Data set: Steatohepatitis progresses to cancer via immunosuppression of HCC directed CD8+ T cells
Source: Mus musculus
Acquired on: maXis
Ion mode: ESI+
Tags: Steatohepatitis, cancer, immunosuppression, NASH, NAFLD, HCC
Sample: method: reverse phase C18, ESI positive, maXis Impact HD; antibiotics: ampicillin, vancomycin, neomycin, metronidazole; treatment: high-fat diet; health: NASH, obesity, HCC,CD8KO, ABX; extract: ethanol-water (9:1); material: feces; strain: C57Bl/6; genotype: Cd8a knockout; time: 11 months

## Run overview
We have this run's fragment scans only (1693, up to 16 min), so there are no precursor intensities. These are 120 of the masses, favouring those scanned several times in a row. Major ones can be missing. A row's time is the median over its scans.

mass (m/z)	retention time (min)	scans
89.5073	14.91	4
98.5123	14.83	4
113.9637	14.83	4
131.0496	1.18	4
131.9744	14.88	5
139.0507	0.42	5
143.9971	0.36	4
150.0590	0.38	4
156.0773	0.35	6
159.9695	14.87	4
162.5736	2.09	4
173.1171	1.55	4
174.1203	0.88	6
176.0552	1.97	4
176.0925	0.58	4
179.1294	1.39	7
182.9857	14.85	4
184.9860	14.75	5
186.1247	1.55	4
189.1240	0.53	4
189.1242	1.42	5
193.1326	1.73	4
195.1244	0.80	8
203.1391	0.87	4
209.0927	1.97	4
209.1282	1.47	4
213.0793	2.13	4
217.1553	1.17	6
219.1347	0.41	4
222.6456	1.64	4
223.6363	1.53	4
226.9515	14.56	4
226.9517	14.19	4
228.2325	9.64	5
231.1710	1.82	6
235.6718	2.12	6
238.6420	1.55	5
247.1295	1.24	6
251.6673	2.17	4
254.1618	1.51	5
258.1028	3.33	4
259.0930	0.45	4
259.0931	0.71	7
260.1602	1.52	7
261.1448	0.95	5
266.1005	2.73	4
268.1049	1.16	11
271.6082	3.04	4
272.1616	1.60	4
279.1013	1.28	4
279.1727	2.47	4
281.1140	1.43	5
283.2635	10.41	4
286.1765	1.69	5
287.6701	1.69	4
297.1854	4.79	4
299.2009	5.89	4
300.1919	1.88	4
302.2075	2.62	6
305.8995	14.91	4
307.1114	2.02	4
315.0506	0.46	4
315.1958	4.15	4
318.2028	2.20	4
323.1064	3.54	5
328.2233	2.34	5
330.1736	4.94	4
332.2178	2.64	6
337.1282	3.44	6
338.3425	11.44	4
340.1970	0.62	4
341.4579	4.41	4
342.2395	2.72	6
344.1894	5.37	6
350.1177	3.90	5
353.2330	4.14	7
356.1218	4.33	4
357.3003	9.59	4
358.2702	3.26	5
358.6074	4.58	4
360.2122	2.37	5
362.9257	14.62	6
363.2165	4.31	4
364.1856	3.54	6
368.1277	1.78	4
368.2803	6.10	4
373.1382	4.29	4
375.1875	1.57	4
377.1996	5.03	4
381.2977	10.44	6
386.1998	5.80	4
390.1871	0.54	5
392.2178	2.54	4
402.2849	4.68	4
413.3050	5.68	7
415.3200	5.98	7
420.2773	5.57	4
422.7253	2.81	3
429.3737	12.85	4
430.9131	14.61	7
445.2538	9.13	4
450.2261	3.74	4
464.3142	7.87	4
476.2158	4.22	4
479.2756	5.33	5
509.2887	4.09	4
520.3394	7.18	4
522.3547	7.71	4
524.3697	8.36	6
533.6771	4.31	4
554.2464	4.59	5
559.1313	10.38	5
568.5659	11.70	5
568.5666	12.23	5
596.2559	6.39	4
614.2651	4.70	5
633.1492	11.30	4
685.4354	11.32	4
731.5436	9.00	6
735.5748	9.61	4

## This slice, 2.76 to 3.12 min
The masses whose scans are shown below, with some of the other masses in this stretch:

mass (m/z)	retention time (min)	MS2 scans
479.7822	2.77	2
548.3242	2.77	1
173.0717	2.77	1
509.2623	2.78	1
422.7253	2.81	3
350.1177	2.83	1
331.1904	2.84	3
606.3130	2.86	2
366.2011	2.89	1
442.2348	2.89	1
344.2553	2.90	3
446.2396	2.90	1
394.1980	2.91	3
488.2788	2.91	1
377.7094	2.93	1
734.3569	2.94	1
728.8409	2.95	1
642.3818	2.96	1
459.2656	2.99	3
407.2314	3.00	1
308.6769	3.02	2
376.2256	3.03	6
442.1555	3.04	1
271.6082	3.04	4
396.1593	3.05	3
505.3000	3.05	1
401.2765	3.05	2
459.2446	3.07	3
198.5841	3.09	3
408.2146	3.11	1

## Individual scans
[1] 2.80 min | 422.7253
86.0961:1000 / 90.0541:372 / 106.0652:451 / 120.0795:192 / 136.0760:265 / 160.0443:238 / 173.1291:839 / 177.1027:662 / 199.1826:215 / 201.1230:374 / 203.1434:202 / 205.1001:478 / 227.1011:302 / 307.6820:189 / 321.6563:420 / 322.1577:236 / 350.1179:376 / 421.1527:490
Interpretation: Small ions: 90.0541 C3H8NO2+, 86.0961 C5H12N+.

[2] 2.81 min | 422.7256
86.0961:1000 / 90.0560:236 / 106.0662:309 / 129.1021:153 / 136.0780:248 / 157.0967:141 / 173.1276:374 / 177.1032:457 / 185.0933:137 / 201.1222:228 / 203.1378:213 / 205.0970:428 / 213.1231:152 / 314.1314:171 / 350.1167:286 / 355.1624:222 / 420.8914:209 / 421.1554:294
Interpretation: Small ions: 90.0560 C3H8NO2+, 86.0961 C5H12N+.

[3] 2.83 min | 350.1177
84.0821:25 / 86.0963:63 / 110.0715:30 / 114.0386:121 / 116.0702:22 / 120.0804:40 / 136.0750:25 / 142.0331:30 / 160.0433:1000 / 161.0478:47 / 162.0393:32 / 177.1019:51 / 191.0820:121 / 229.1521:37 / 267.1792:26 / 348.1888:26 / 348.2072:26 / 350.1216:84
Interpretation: Ion C16H20N3O4S+, likely [M+H]+ of C16H19N3O4S; structure open. (p = 0.95).
Peak assignments: 86.0963 C5H12N+; 114.0386 C5H8NS+; 160.0433 C6H10NO2S+ loss of C10H10N2O2; 177.1019 C10H13N2O+ loss of C6H7NO3S; 191.0820 C10H11N2O2+ loss of C6H9NO2S

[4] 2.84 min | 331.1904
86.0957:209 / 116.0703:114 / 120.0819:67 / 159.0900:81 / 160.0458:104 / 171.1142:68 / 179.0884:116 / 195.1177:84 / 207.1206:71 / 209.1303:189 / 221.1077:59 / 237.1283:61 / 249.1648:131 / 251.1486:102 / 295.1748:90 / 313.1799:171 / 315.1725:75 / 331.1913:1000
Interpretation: Mass differences fit H2O to 313.1799. Small ions: 116.0703 C5H10NO2+, 86.0957 C5H12N+.

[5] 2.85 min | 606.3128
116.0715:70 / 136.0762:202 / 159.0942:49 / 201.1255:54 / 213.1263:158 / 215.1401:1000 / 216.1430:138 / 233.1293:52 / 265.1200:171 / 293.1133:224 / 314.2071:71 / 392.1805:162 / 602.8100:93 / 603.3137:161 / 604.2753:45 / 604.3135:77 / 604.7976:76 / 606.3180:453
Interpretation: Ion C29H44N5O9+, likely [M+H]+ of C29H43N5O9; structure open. (p = 0.94).
Ranked candidates for C29H43N5O9 [M+H]+: 0.17 CC(C)C(NC(=O)C1CCCN1C(=O)C(NC(=O)C(CCC(=O)O)NC(=O)C(N)Cc1ccc(O)cc1)C(C)C)C(=O)O (in silico); 0.83 not listed
Peak assignments: 116.0715 C5H10NO2+; 136.0762 C8H10NO+; 213.1263 C15H17O+; 215.1401 C10H19N2O3+; 233.1293 C13H17N2O2+; 293.1133 C14H17N2O5+; 314.2071 C15H28N3O4+; 606.3180 C29H44N5O9+ (precursor)

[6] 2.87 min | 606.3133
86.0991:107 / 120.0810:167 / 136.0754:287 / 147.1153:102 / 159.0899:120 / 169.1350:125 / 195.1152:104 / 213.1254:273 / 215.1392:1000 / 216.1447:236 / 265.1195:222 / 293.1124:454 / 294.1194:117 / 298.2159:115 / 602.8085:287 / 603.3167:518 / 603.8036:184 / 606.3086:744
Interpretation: Ion C29H44N5O9+, likely [M+H]+ of C29H43N5O9; structure open. A better scan would help confirm this. (p = 0.92).
Ranked candidates for C29H43N5O9 [M+H]+: 0.16 CC(C)C(NC(=O)C1CCCN1C(=O)C(NC(=O)C(CCC(=O)O)NC(=O)C(N)Cc1ccc(O)cc1)C(C)C)C(=O)O (in silico); 0.84 not listed
Peak assignments: 120.0810 C8H10N+; 136.0754 C8H10NO+; 147.1153 C11H15+; 159.0899 C10H11N2+; 169.1350 C9H17N2O+; 195.1152 C15H15+; 215.1392 C10H19N2O3+; 293.1124 C14H17N2O5+; 298.2159 C20H28NO+; 606.3086 C29H44N5O9+ (precursor)

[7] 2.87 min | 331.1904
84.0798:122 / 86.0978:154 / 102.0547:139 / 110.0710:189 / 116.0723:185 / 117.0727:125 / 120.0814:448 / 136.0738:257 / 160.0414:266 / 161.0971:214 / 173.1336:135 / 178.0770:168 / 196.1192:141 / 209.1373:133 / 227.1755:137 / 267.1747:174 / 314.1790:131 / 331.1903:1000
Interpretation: Mass differences fit CH2O2 + H2O to 267.1747. Small ions: 120.0814 C8H10N+, 116.0723 C5H10NO2+, 102.0547 C4H8NO2+, 86.0978 C5H12N+, 84.0798 C5H10N+.

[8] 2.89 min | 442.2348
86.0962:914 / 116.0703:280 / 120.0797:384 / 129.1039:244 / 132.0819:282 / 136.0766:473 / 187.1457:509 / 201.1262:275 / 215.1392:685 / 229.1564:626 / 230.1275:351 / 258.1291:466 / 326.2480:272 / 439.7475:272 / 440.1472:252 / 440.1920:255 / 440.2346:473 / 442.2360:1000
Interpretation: Small ions: 129.1039 C6H13N2O+, 116.0703 C5H10NO2+, 86.0962 C5H12N+.

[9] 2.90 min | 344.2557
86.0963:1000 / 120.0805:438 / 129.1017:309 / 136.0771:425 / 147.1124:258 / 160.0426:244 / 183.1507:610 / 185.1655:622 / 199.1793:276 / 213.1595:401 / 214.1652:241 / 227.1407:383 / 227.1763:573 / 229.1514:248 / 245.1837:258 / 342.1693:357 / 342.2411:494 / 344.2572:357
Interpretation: Ion C17H34N3O4+, likely [M+H]+ of C17H33N3O4; structure open. A better scan would help confirm this. (p = 0.75).
Ranked candidates for C17H33N3O4 [M+H]+: 0.15 Ile-Val-Ile, CCC(C)C(N)C(=O)NC(C(=O)NC(C(=O)O)C(C)CC)C(C)C; 0.06 Leu-Val-Ile, CCC(C)C(NC(=O)C(NC(=O)C(N)CC(C)C)C(C)C)C(=O)O; 0.04 Leu-Val-Leu, CC(C)CC(N)C(=O)NC(C(=O)NC(CC(C)C)C(=O)O)C(C)C; 0.04 Val-Ile-Ile, CCC(C)C(NC(=O)C(NC(=O)C(N)C(C)C)C(C)CC)C(=O)O; 0.04 Ile-Val-Leu, CCC(C)C(N)C(=O)NC(C(=O)NC(CC(C)C)C(=O)O)C(C)C; 0.67 not listed
Peak assignments: 86.0963 C5H12N+; 120.0805 C8H10N+; 129.1017 C6H13N2O+; 136.0771 C8H10NO+; 147.1124 C6H15N2O2+ loss of C11H19NO2; 183.1507 C10H19N2O+ loss of C7H15NO3; 185.1655 C10H21N2O+ loss of C7H13NO3; 199.1793 C11H23N2O+ loss of C6H11NO3; 213.1595 C11H21N2O2+ loss of C6H13NO2; 227.1407 C11H19N2O3+ loss of C6H15NO; 227.1763 C12H23N2O2+ loss of C5H11NO2; 245.1837 C12H25N2O3+ loss of C5H9NO; 344.2572 C17H34N3O4+ (precursor)

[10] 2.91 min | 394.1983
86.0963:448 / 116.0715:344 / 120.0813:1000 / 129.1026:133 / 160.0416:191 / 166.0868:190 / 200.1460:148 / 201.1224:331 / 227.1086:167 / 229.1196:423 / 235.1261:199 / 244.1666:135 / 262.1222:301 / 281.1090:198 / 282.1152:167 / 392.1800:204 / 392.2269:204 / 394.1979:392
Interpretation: Ion C19H28N3O6+, likely [M+H]+ of C19H27N3O6; structure open. A better scan would help confirm this. (p = 0.92).
Ranked candidates for C19H27N3O6 [M+H]+: 0.06 Ile-Asp-Phe, CCC(C)C(N)C(=O)NC(CC(=O)O)C(=O)NC(Cc1ccccc1)C(=O)O; 0.05 Leu-Asp-Phe, CC(C)CC(N)C(=O)NC(CC(=O)O)C(=O)NC(Cc1ccccc1)C(=O)O; 0.89 not listed
Peak assignments: 86.0963 C5H12N+; 116.0715 C5H10NO2+; 120.0813 C8H10N+; 129.1026 C6H13N2O+; 166.0868 C9H12NO2+; 201.1224 C9H17N2O3+ loss of C10H11NO3; 227.1086 C15H15O2+ loss of C4H13N3O4; 229.1196 C10H17N2O4+ loss of C9H11NO2; 235.1261 C9H19N2O5+ loss of C10H9NO; 244.1666 C11H22N3O3+ loss of C8H6O3; 262.1222 C18H16NO+; 282.1152 C17H16NO3+; 394.1979 C19H28N3O6+ (precursor)

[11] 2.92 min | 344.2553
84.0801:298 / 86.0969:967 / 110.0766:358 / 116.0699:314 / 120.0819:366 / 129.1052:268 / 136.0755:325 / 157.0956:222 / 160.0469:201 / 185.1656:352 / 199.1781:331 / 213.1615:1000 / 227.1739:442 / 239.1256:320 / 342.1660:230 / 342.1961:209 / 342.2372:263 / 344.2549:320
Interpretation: Ion C17H34N3O4+, likely [M+H]+ of C17H33N3O4; structure open. A better scan would help confirm this. (p = 0.75).
Ranked candidates for C17H33N3O4 [M+H]+: 0.15 Ile-Val-Ile, CCC(C)C(N)C(=O)NC(C(=O)NC(C(=O)O)C(C)CC)C(C)C; 0.06 Leu-Val-Ile, CCC(C)C(NC(=O)C(NC(=O)C(N)CC(C)C)C(C)C)C(=O)O; 0.04 Leu-Val-Leu, CC(C)CC(N)C(=O)NC(C(=O)NC(CC(C)C)C(=O)O)C(C)C; 0.04 Val-Ile-Ile, CCC(C)C(NC(=O)C(NC(=O)C(N)C(C)C)C(C)CC)C(=O)O; 0.04 Ile-Val-Leu, CCC(C)C(N)C(=O)NC(C(=O)NC(CC(C)C)C(=O)O)C(C)C; 0.67 not listed
Peak assignments: 84.0801 C5H10N+; 86.0969 C5H12N+; 116.0699 C5H10NO2+; 120.0819 C8H10N+; 136.0755 C8H10NO+; 157.0956 C7H13N2O2+ loss of C10H21NO2; 185.1656 C10H21N2O+ loss of C7H13NO3; 227.1739 C12H23N2O2+ loss of C5H11NO2; 344.2549 C17H34N3O4+ (precursor)

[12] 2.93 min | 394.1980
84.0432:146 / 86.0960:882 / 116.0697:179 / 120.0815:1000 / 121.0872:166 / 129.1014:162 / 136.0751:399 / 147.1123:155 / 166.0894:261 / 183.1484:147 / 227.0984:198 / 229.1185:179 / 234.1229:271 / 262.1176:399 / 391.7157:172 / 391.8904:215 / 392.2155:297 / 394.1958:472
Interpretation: Ion C19H28N3O6+, likely [M+H]+ of C19H27N3O6; structure open. A better scan would help confirm this. (p = 0.92).
Ranked candidates for C19H27N3O6 [M+H]+: 0.06 Ile-Asp-Phe, CCC(C)C(N)C(=O)NC(CC(=O)O)C(=O)NC(Cc1ccccc1)C(=O)O; 0.05 Leu-Asp-Phe, CC(C)CC(N)C(=O)NC(CC(=O)O)C(=O)NC(Cc1ccccc1)C(=O)O; 0.89 not listed
Peak assignments: 84.0432 C4H6NO+; 86.0960 C5H12N+; 116.0697 C5H10NO2+; 120.0815 C8H10N+; 129.1014 C6H13N2O+; 136.0751 C8H10NO+; 147.1123 C6H15N2O2+; 183.1484 C10H19N2O+; 229.1185 C10H17N2O4+ loss of C9H11NO2; 234.1229 C12H16N3O2+ loss of C7H12O4; 262.1176 C13H16N3O3+ loss of C6H12O3; 394.1958 C19H28N3O6+ (precursor)

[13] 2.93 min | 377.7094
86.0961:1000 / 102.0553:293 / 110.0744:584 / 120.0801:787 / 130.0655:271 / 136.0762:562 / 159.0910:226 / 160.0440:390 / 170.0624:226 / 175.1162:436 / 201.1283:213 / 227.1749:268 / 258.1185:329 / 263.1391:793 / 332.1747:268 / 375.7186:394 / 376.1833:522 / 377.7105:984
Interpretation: Small ions: 130.0655 C9H8N+, 102.0553 C4H8NO2+, 86.0961 C5H12N+.

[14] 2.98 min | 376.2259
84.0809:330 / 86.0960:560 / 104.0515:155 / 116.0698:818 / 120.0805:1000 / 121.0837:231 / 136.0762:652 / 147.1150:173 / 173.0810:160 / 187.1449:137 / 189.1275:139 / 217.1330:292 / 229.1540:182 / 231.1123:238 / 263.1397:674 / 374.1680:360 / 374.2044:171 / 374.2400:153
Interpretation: Ion C20H30N3O4+, likely [M+H]+ of C20H29N3O4; structure open. A better scan would help confirm this. (p = 0.73).
Ranked candidates for C20H29N3O4 [M+H]+: 0.21 Ile-Phe-Pro, CCC(C)C(N)C(=O)NC(Cc1ccccc1)C(=O)N1CCCC1C(=O)O; 0.15 Leu-Phe-Pro, CC(C)CC(N)C(=O)NC(Cc1ccccc1)C(=O)N1CCCC1C(=O)O; 0.06 Phe-Ile-Pro, CCC(C)C(NC(=O)C(N)Cc1ccccc1)C(=O)N1CCCC1C(=O)O; 0.03 Phe-Leu-Pro, CC(C)CC(NC(=O)C(N)Cc1ccccc1)C(=O)N1CCCC1C(=O)O; 0.55 not listed
Peak assignments: 84.0809 C5H10N+; 86.0960 C5H12N+; 116.0698 C5H10NO2+; 120.0805 C8H10N+; 136.0762 C8H10NO+; 147.1150 C11H15+; 173.0810 C8H13O4+; 187.1449 C9H19N2O2+ loss of C11H11NO2; 189.1275 C13H17O+ loss of C7H13N3O3; 217.1330 C13H17N2O+ loss of C7H13NO3; 229.1540 C11H21N2O3+ loss of C9H9NO; 231.1123 C13H15N2O2+ loss of C7H15NO2; 263.1397 C14H19N2O3+ loss of C6H11NO

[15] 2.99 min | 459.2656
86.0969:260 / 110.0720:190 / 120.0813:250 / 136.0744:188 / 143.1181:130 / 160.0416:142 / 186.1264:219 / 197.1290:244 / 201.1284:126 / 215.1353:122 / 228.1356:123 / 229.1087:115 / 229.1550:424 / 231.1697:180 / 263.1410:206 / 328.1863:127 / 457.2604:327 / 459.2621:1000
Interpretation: Ion formula probably C21H39N4O5S+. A better scan would help confirm this. (p = 0.59).
Peak assignments: 86.0969 C5H12N+; 110.0720 C5H8N3+; 120.0813 C8H10N+; 143.1181 C7H15N2O+; 160.0416 C6H10NO2S+; 186.1264 C13H16N+; 197.1290 C10H17N2O2+; 229.1550 C11H21N2O3+; 231.1697 C11H23N2O3+; 459.2621 C21H39N4O5S+ (precursor)

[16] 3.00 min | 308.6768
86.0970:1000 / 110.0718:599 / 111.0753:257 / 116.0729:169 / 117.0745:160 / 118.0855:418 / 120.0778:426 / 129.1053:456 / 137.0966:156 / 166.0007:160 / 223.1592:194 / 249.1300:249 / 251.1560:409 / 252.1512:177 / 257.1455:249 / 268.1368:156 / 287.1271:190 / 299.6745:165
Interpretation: Small ions: 86.0970 C5H12N+.

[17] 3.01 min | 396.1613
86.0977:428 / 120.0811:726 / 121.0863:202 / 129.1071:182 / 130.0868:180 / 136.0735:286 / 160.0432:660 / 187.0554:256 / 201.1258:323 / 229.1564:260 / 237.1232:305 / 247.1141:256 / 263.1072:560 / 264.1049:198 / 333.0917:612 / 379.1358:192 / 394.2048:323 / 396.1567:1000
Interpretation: Mass differences fit NH3 to 379.1358. Small ions: 120.0811 C8H10N+, 86.0977 C5H12N+.

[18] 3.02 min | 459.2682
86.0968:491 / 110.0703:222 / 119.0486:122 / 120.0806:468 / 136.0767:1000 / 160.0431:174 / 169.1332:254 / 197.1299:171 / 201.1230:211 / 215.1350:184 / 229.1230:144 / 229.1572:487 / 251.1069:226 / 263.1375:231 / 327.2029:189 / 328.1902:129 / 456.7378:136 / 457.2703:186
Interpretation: Small ions: 86.0968 C5H12N+.

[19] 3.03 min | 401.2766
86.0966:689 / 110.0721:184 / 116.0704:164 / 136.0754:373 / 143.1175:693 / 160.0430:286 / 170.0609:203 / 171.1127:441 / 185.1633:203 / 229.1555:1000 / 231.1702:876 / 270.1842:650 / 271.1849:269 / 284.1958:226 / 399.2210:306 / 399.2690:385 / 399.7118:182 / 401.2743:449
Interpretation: Ion C19H37N4O5+, likely [M+H]+ of C19H36N4O5; structure open. (p = 0.89).
Peak assignments: 86.0966 C5H12N+; 110.0721 C5H8N3+; 116.0704 C5H10NO2+; 136.0754 C8H10NO+; 143.1175 C7H15N2O+; 170.0609 C11H8NO+; 171.1127 C8H15N2O2+; 185.1633 C10H21N2O+; 229.1555 C11H21N2O3+ loss of C8H16N2O2; 231.1702 C11H23N2O3+ loss of C8H14N2O2; 270.1842 C18H24NO+; 284.1958 C14H26N3O3+ loss of C5H11NO2; 401.2743 C19H37N4O5+ (precursor)

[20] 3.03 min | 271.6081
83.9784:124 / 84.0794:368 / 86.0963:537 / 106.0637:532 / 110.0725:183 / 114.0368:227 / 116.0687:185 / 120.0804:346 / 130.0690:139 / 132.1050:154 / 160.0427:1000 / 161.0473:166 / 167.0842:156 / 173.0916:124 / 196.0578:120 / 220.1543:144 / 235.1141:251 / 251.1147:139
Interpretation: Unknown.

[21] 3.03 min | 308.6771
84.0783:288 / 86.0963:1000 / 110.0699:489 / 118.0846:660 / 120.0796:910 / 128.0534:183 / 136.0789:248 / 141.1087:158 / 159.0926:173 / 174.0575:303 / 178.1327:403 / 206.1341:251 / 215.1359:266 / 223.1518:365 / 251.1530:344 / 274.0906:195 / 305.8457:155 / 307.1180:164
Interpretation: Small ions: 86.0963 C5H12N+.

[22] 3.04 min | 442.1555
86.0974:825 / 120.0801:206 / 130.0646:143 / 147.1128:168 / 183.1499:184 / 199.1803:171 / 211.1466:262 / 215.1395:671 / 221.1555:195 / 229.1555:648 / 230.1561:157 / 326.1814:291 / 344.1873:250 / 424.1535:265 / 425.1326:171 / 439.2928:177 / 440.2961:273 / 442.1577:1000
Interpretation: Small ions: 86.0974 C5H12N+.

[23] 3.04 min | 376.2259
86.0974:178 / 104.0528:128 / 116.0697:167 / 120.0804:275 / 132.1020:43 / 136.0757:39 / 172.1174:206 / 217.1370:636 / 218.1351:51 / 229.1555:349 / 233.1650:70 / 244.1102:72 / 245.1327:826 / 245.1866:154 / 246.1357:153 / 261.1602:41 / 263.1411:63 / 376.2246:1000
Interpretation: Ion formula probably C20H30N3O4+. A better scan would help confirm this. (p = 0.75).
Ranked candidates for C20H29N3O4 [M+H]+: 0.09 Ile-Phe-Pro, CCC(C)C(N)C(=O)NC(Cc1ccccc1)C(=O)N1CCCC1C(=O)O; 0.09 Leu-Phe-Pro, CC(C)CC(N)C(=O)NC(Cc1ccccc1)C(=O)N1CCCC1C(=O)O; 0.06 Phe-Leu-Pro, CC(C)CC(NC(=O)C(N)Cc1ccccc1)C(=O)N1CCCC1C(=O)O; 0.05 Phe-Ile-Pro, CCC(C)C(NC(=O)C(N)Cc1ccccc1)C(=O)N1CCCC1C(=O)O; 0.05 Phe-Pro-Ile, CCC(C)C(NC(=O)C1CCCN1C(=O)C(N)Cc1ccccc1)C(=O)O; 0.66 not listed
Peak assignments: 86.0974 C5H12N+; 116.0697 C5H10NO2+; 120.0804 C8H10N+; 132.1020 C6H14NO2+; 136.0757 C8H10NO+; 229.1555 C11H21N2O3+ loss of C9H9NO; 233.1650 C14H21N2O+ loss of C6H9NO3; 245.1327 C19H17+; 245.1866 C12H25N2O3+ loss of C8H5NO; 261.1602 C15H21N2O2+ loss of C5H9NO2; 376.2246 C20H30N3O4+ (precursor)

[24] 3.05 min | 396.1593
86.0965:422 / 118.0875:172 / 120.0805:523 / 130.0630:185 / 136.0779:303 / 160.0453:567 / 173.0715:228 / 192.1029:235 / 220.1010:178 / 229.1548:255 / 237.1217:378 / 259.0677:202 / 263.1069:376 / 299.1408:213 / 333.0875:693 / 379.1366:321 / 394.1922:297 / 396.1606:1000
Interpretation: Small ions: 118.0875 C5H12NO2+, 86.0965 C5H12N+.

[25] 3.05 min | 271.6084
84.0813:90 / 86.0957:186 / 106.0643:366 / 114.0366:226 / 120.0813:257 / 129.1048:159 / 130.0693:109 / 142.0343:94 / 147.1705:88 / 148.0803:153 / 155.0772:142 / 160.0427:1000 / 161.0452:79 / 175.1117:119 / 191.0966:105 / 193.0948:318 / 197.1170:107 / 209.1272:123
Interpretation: Not annotated.

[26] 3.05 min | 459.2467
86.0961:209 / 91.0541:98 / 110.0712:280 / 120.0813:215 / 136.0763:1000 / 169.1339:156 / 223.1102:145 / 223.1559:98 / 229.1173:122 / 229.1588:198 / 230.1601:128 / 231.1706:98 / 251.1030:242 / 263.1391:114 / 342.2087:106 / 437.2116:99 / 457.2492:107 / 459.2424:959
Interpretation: Small ions: 120.0813 C8H10N+, 86.0961 C5H12N+.

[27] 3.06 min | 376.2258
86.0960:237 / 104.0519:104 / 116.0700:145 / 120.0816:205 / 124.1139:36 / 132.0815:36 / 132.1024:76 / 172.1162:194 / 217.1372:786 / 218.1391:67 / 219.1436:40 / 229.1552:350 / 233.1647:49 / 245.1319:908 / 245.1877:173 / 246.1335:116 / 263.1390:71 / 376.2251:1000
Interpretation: Ion C20H30N3O4+, likely [M+H]+ of C20H29N3O4; structure open. A better scan would help confirm this. (p = 0.72).
Ranked candidates for C20H29N3O4 [M+H]+: 0.10 Ile-Phe-Pro, CCC(C)C(N)C(=O)NC(Cc1ccccc1)C(=O)N1CCCC1C(=O)O; 0.10 Leu-Phe-Pro, CC(C)CC(N)C(=O)NC(Cc1ccccc1)C(=O)N1CCCC1C(=O)O; 0.07 Phe-Leu-Pro, CC(C)CC(NC(=O)C(N)Cc1ccccc1)C(=O)N1CCCC1C(=O)O; 0.06 Phe-Ile-Pro, CCC(C)C(NC(=O)C(N)Cc1ccccc1)C(=O)N1CCCC1C(=O)O; 0.05 Phe-Pro-Ile, CCC(C)C(NC(=O)C1CCCN1C(=O)C(N)Cc1ccccc1)C(=O)O; 0.62 not listed
Peak assignments: 86.0960 C5H12N+; 116.0700 C5H10NO2+; 120.0816 C8H10N+; 132.1024 C6H14NO2+; 229.1552 C11H21N2O3+ loss of C9H9NO; 233.1647 C14H21N2O+ loss of C6H9NO3; 245.1319 C19H17+; 263.1390 C14H19N2O3+ loss of C6H11NO; 376.2251 C20H30N3O4+ (precursor)

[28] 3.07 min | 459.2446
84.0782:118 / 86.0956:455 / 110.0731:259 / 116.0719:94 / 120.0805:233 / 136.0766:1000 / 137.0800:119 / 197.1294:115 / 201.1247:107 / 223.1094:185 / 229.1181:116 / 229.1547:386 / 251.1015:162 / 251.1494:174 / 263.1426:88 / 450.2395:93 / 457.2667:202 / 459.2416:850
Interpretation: Small ions: 116.0719 C5H10NO2+, 86.0956 C5H12N+.

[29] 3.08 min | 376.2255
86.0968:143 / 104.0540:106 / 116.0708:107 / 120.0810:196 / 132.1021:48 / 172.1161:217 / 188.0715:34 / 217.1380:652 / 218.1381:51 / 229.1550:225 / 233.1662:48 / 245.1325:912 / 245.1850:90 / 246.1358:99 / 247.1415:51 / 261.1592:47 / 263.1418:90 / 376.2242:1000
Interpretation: Ion C20H30N3O4+, likely [M+H]+ of C20H29N3O4; structure open. A better scan would help confirm this. (p = 0.73).
Ranked candidates for C20H29N3O4 [M+H]+: 0.10 Ile-Phe-Pro, CCC(C)C(N)C(=O)NC(Cc1ccccc1)C(=O)N1CCCC1C(=O)O; 0.10 Leu-Phe-Pro, CC(C)CC(N)C(=O)NC(Cc1ccccc1)C(=O)N1CCCC1C(=O)O; 0.07 Phe-Leu-Pro, CC(C)CC(NC(=O)C(N)Cc1ccccc1)C(=O)N1CCCC1C(=O)O; 0.06 Phe-Ile-Pro, CCC(C)C(NC(=O)C(N)Cc1ccccc1)C(=O)N1CCCC1C(=O)O; 0.05 Phe-Pro-Ile, CCC(C)C(NC(=O)C1CCCN1C(=O)C(N)Cc1ccccc1)C(=O)O; 0.62 not listed
Peak assignments: 86.0968 C5H12N+; 116.0708 C5H10NO2+; 120.0810 C8H10N+; 132.1021 C6H14NO2+; 218.1381 C10H20NO4+ loss of C10H10N2; 229.1550 C11H21N2O3+ loss of C9H9NO; 233.1662 C14H21N2O+ loss of C6H9NO3; 245.1325 C19H17+; 245.1850 C12H25N2O3+ loss of C8H5NO; 247.1415 C14H19N2O2+ loss of C6H11NO2; 261.1592 C15H21N2O2+ loss of C5H9NO2; 263.1418 C19H19O+; 376.2242 C20H30N3O4+ (precursor)

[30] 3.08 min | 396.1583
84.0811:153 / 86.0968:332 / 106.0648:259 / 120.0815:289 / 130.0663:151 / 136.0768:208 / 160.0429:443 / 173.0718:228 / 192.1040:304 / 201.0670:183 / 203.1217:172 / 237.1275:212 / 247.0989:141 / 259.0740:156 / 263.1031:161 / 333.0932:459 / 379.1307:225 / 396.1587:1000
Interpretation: Mass differences fit NH3 to 379.1307. Tentative formulas, best first: C18H26N3O5S+ 0.74. The first would be C18H25N3O5S as [M+H]+. Under C18H26N3O5S+: fragment formulas: 379.1307 C18H23N2O5S+, 333.0932 C16H17N2O4S+, 203.1217 C9H19N2OS+, 192.1040 C8H18NO2S+, 173.0718 C10H9N2O+, 160.0429 C6H10NO2S+, 136.0768 C8H10NO+, 130.0663 C9H8N+, 120.0815 C8H10N+, 106.0648 C7H8N+, 86.0968 C5H12N+, 84.0811 C5H10N+.

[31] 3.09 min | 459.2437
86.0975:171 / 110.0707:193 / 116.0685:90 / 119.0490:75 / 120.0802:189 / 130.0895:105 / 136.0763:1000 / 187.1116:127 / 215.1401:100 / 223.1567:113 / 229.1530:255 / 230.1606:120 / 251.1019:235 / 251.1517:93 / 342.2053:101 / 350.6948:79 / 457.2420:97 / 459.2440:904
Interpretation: Small ions: 86.0975 C5H12N+.

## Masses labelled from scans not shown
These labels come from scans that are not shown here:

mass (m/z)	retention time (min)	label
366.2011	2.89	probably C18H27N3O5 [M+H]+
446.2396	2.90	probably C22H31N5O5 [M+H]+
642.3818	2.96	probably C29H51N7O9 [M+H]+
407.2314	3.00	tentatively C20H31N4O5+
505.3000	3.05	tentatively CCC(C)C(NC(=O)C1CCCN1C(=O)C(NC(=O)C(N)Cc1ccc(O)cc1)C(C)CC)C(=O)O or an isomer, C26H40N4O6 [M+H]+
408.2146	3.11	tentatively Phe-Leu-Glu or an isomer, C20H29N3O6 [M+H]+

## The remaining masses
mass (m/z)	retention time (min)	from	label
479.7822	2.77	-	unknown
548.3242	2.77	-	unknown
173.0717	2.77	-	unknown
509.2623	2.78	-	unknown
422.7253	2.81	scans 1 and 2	unknown
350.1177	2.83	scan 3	probably C16H19N3O4S [M+H]+
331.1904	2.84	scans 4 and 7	unknown
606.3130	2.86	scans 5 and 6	probably C29H43N5O9 [M+H]+
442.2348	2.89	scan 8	unknown
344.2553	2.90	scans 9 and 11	probably C17H33N3O4 [M+H]+
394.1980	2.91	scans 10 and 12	probably C19H27N3O6 [M+H]+
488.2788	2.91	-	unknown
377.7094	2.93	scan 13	unknown
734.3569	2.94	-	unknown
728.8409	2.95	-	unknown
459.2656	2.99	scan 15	tentatively C21H39N4O5S+
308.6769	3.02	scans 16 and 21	unknown
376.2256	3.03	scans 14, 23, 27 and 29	probably C20H29N3O4 [M+H]+
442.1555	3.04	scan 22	unknown
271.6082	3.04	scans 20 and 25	unknown
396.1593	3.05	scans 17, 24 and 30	unknown
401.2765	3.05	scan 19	probably C19H36N4O5 [M+H]+
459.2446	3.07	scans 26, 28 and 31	unknown
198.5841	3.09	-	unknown